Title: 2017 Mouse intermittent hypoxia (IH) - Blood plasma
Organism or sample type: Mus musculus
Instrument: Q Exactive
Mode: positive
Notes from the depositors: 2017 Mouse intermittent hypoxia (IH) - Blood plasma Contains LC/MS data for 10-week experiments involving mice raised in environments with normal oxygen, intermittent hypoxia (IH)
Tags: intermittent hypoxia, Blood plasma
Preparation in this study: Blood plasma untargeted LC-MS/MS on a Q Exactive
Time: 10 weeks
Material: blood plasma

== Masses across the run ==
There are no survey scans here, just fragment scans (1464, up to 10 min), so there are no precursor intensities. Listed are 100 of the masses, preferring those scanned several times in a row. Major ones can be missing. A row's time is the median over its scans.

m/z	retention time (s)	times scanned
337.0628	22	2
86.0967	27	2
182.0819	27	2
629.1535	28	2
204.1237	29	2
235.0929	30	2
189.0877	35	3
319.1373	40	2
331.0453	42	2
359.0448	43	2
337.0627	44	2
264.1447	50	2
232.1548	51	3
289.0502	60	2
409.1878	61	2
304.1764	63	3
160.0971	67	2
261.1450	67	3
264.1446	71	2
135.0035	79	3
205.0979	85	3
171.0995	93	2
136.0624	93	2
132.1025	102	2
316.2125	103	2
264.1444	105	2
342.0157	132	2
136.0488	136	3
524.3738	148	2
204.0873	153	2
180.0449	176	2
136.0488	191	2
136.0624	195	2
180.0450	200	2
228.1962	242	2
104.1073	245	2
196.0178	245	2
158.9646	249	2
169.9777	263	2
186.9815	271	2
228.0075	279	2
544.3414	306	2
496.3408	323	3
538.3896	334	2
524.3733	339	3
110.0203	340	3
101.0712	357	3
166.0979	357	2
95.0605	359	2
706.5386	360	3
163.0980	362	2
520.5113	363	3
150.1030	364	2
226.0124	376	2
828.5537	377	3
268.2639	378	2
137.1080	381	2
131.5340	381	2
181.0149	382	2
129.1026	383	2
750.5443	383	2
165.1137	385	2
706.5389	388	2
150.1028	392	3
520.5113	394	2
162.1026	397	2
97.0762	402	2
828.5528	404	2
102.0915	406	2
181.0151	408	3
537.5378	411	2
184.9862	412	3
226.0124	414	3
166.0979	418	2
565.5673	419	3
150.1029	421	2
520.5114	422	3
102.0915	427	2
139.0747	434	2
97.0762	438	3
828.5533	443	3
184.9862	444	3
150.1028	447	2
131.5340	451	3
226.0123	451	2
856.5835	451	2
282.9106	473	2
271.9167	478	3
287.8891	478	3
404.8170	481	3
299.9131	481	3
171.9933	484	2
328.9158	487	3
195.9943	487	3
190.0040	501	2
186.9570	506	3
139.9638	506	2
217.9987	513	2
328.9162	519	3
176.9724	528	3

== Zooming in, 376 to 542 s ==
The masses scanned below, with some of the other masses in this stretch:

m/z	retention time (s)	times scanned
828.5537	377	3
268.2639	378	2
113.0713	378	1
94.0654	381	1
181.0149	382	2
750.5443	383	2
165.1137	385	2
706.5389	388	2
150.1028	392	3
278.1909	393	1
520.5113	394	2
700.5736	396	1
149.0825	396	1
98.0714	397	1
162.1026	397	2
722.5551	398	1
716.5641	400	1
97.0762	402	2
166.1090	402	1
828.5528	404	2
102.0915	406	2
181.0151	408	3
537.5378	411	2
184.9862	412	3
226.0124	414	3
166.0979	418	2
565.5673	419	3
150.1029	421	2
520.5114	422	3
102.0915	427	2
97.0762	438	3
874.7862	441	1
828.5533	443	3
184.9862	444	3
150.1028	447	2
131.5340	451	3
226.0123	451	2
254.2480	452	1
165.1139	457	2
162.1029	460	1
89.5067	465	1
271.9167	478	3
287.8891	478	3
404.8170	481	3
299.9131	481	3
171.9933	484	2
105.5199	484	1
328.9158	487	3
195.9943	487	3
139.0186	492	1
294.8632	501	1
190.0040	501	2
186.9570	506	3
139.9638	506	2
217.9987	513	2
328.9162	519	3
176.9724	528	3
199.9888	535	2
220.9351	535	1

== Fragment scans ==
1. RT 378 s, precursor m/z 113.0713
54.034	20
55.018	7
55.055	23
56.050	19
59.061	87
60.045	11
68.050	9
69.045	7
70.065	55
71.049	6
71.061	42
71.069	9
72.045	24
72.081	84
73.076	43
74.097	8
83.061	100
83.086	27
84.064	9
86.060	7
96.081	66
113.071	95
The ion is C5H9N2O+.
Fragment ions: 113.071 C5H9N2O+ precursor; 86.060 C4H8NO+ (HCN lost); 83.061 C4H7N2+ (CH2O lost); 72.045 C3H6NO+ (C2H3N lost); 71.061 C3H7N2+ (C2H2O lost); 71.049 C4H7O+ (CH2N2 lost); 70.065 C4H8N+ (HNCO lost); 69.045 C3H5N2+ (C2H4O lost); 68.050 C4H6N+ (CH3NO lost); 60.045 C2H6NO+ (C3H3N lost); 59.061 C2H7N2+ (C3H2O lost); 56.050 C3H6N+ (C2H3NO lost); 55.055 C4H7+ (CH2N2O lost); 55.018 C3H3O+ (C2H6N2 lost); 54.034 C3H4N+ (C2H5NO lost)

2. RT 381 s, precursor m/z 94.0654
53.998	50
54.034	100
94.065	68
Likely formula C6H7N ([M+H]+, ion C6H8N+).
Fragment ions: 94.065 C6H8N+ precursor; 54.034 C3H4N+ (C3H4 lost)

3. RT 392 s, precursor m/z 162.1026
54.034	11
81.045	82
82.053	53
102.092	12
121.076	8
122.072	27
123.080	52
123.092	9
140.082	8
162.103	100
The ion is C9H12N3+.
Fragment ions: 162.103 C9H12N3+ precursor; 123.092 C7H11N2+ (C2HN lost); 123.080 C6H9N3+•; 122.072 C6H8N3+ (C3H4 lost); 121.076 C7H9N2+ (C2H3N lost); 81.045 C4H5N2+ (C5H7N lost); 54.034 C3H4N+ (C6H8N2 lost)

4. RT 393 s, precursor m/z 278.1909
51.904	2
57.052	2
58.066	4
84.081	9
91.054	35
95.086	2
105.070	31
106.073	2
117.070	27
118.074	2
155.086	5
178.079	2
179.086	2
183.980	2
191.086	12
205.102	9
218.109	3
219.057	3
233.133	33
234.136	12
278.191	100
The ion is C20H24N+.
Fragment ions: 278.191 C20H24N+ precursor; 233.133 C18H17+ (C2H7N lost); 205.102 C16H13+ (C4H11N lost); 191.086 C15H11+ (C5H13N lost); 179.086 C14H11+ (C6H13N lost); 155.086 C12H11+ (C8H13N lost); 117.070 C9H9+ (C11H15N lost); 105.070 C8H9+ (C12H15N lost); 95.086 C7H11+ (C13H13N lost); 91.054 C7H7+ (C13H17N lost); 84.081 C5H10N+ (C15H14 lost); 58.066 C3H8N+

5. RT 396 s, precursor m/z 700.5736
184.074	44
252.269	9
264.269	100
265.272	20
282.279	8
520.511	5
Fragments are those of a hexosylceramide. Mass fits HexCer 18:1;O2/16:0, C40H77NO8, as [M+H]+.
Fragment ions: 520.511 C34H66NO2+ (C6H12O6 lost); 282.279 C18H36NO+; 264.269 C18H34N+; 252.269 C17H34N+

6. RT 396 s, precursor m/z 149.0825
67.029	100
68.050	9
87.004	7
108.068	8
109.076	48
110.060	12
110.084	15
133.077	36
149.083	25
The ion is C7H9N4+.
Fragment ions: 149.083 C7H9N4+ precursor; 109.076 C6H9N2+ (CN2 lost); 68.050 C4H6N+ (C3H3N3 lost); 67.029 C3H3N2+ (C4H6N2 lost)
Chance of each structure for C7H8N4 [M+H]+: 0.07 (2,6-dimethylpyrimidin-4-yl)cyanamide, Cc1cc(NC#N)nc(C)n1; 0.03 5,7-dimethyl-[1,2,4]triazolo[1,5-a]pyrimidine, Cc1cc(C)n2ncnc2n1; 0.90 something else

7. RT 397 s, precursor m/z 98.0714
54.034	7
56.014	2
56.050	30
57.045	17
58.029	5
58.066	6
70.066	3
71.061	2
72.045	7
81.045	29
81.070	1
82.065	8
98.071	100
The ion is C4H8N3+.
Fragment ions: 98.071 C4H8N3+ precursor; 81.045 C4H5N2+ (NH3 lost); 71.061 C3H7N2+ (HCN lost); 58.066 C3H8N+ (CN2 lost); 57.045 C2H5N2+ (C2H3N lost); 56.050 C3H6N+ (CH2N2 lost); 54.034 C3H4N+ (CH4N2 lost)

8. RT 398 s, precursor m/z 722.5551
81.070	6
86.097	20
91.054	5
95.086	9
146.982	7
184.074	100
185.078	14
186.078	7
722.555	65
Elutes with scan 5, and the two masses fit one molecule, C40H77NO8, as [M+H]+ there and [M+Na]+ here. Going by this scan only: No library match. No formula scored well. By mass alone: 95.086 C7H11+, 91.054 C7H7+, 86.097 C5H12N+, 81.070 C6H9+.

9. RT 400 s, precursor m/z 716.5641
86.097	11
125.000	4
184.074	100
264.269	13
[M+H]+ of PC O-32:2, C40H78NO7P (rule-based lipid annotation).
Fragment ions: 264.269 C18H34N+; 184.074 C5H15NO4P+; 125.000 C2H6O4P+; 86.097 C5H12N+

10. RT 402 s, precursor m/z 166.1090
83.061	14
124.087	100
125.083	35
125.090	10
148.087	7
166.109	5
The ion is C7H12N5+.
Fragment ions: 166.109 C7H12N5+ precursor; 125.083 C5H9N4+ (C2H3N lost); 124.087 C6H10N3+ (CH2N2 lost); 83.061 C4H7N2+ (C3H5N3 lost)

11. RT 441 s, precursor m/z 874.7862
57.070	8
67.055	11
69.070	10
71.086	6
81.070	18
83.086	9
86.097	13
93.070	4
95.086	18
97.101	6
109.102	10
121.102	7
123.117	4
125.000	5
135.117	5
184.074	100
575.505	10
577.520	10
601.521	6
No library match. No formula scored well. By mass alone: 121.102 C9H13+, 109.102 C8H13+, 97.101 C7H13+, 95.086 C7H11+, 86.097 C5H12N+, 83.086 C6H11+, 81.070 C6H9+, 71.086 C5H11+, 69.070 C5H9+, 67.055 C5H7+, 57.070 C4H9+.

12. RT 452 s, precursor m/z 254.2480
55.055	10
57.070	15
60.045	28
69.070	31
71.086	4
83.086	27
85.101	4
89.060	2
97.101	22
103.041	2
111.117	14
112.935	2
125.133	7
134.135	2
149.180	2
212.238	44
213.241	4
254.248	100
Likely formula C16H31NO ([M+H]+, ion C16H32NO+).
Fragment ions: 254.248 C16H32NO+ precursor; 212.238 C14H30N+ (C2H2O lost); 125.133 C9H17+ (C7H15NO lost); 111.117 C8H15+ (C8H17NO lost); 97.101 C7H13+ (C9H19NO lost); 85.101 C6H13+ (C10H19NO lost); 83.086 C6H11+ (C10H21NO lost); 71.086 C5H11+ (C11H21NO lost); 69.070 C5H9+ (C11H23NO lost); 60.045 C2H6NO+ (C14H26 lost); 57.070 C4H9+ (C12H23NO lost); 55.055 C4H7+ (C12H25NO lost)

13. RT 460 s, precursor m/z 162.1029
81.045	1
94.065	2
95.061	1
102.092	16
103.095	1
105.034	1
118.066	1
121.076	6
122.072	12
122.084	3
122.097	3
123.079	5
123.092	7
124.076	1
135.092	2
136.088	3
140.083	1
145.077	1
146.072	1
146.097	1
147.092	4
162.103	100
The ion is C9H12N3+.
Fragment ions: 162.103 C9H12N3+ precursor; 146.072 C8H8N3+ (CH4 lost); 145.077 C9H9N2+ (NH3 lost); 136.088 C7H10N3+ (C2H2 lost); 135.092 C8H11N2+ (HCN lost); 123.092 C7H11N2+ (C2HN lost); 123.079 C6H9N3+•; 122.097 C8H12N+ (CN2 lost); 122.084 C7H10N2+•; 122.072 C6H8N3+ (C3H4 lost); 121.076 C7H9N2+ (C2H3N lost); 118.066 C8H8N+ (CH4N2 lost); 95.061 C5H7N2+ (C4H5N lost); 94.065 C6H8N+ (C3H4N2 lost); 81.045 C4H5N2+ (C5H7N lost)

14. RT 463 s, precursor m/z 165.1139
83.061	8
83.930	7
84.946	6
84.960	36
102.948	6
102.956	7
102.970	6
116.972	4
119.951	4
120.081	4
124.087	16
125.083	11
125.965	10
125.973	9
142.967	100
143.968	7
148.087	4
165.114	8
The ion is C8H13N4+. This scan alone may not settle the call. Some main peaks are unassigned, so the spectrum may be mixed.

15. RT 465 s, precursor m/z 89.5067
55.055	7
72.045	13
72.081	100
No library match. No formula scored well.

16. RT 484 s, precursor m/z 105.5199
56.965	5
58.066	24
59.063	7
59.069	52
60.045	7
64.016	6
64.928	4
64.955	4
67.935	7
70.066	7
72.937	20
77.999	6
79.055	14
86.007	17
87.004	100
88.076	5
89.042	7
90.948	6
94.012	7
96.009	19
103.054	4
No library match. No formula scored well.

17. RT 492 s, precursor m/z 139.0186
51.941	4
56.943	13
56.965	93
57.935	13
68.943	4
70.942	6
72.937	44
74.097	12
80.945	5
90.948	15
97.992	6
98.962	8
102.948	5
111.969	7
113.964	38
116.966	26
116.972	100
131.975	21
Likely inorganic or metal-containing ion.

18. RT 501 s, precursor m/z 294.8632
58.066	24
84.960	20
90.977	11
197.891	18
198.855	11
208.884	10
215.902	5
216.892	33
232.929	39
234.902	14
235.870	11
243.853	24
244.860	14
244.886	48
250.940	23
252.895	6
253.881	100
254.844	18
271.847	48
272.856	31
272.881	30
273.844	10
Likely inorganic or metal-containing ion.

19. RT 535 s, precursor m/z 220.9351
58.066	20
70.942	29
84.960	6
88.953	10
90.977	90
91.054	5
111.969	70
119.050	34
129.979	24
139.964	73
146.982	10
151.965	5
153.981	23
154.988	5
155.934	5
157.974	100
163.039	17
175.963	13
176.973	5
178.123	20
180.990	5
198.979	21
Likely inorganic or metal-containing ion.

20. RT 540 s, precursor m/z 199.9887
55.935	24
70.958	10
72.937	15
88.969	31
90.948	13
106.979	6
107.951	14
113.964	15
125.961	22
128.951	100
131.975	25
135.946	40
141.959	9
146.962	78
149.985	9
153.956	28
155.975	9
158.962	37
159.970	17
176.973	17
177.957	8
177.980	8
Likely inorganic or metal-containing ion.

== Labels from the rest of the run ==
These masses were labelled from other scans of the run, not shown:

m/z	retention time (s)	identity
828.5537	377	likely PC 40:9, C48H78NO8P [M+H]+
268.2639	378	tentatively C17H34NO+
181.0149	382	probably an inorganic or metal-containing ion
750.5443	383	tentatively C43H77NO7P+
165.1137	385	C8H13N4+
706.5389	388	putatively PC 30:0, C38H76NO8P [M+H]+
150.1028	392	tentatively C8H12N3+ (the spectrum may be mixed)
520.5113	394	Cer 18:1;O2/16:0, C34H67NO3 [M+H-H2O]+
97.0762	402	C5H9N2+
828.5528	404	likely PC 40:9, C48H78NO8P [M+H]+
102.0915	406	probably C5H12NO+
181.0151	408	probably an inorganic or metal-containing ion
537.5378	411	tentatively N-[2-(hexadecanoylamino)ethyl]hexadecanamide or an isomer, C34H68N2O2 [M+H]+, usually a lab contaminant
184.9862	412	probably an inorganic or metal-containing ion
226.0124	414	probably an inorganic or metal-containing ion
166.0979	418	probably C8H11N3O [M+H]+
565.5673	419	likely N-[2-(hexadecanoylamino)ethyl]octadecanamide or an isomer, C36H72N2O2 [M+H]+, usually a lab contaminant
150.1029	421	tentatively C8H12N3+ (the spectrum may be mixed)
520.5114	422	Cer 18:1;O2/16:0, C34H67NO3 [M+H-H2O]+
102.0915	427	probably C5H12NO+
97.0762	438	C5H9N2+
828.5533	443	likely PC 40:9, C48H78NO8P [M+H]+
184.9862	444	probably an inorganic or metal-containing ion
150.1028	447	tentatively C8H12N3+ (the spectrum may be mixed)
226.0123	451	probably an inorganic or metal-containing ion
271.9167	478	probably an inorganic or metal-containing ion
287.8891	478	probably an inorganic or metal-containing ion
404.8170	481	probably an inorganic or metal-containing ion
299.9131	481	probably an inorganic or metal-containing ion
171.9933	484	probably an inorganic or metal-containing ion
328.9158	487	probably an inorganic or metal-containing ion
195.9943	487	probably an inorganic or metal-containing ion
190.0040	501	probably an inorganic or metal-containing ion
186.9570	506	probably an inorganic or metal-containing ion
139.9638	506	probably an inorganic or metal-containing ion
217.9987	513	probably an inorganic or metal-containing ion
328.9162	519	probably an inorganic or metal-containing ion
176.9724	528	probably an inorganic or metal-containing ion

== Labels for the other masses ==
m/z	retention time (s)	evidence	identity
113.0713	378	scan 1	C5H9N2O+
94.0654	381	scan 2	probably C6H7N [M+H]+
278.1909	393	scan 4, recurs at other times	C20H24N+ (perhaps background, or a peak's tail)
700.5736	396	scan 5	HexCer 18:1;O2/16:0, C40H77NO8 [M+H]+
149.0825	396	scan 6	C7H9N4+
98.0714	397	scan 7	C4H8N3+
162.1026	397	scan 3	C9H12N3+
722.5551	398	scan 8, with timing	probably [M+Na]+ of the molecule that gives 700.5736 (HexCer 18:1;O2/16:0)
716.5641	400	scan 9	PC O-32:2, C40H78NO7P [M+H]+
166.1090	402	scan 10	C7H12N5+
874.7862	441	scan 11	unassigned
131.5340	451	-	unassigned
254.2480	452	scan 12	probably C16H31NO [M+H]+
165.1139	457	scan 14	probably C8H13N4+ (the spectrum may be mixed)
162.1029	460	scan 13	C9H12N3+
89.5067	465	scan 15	unassigned
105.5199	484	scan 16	unassigned
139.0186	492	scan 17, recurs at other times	probably an inorganic or metal-containing ion (perhaps background, or a peak's tail)
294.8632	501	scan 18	probably an inorganic or metal-containing ion
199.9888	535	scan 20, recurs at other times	probably an inorganic or metal-containing ion (perhaps background, or a peak's tail)
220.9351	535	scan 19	probably an inorganic or metal-containing ion

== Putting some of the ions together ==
- At 396 s, 2 masses probably come from one molecule, HexCer 18:1;O2/16:0 (C40H77NO8): 700.5736 [M+H]+ and 722.5551 [M+Na]+.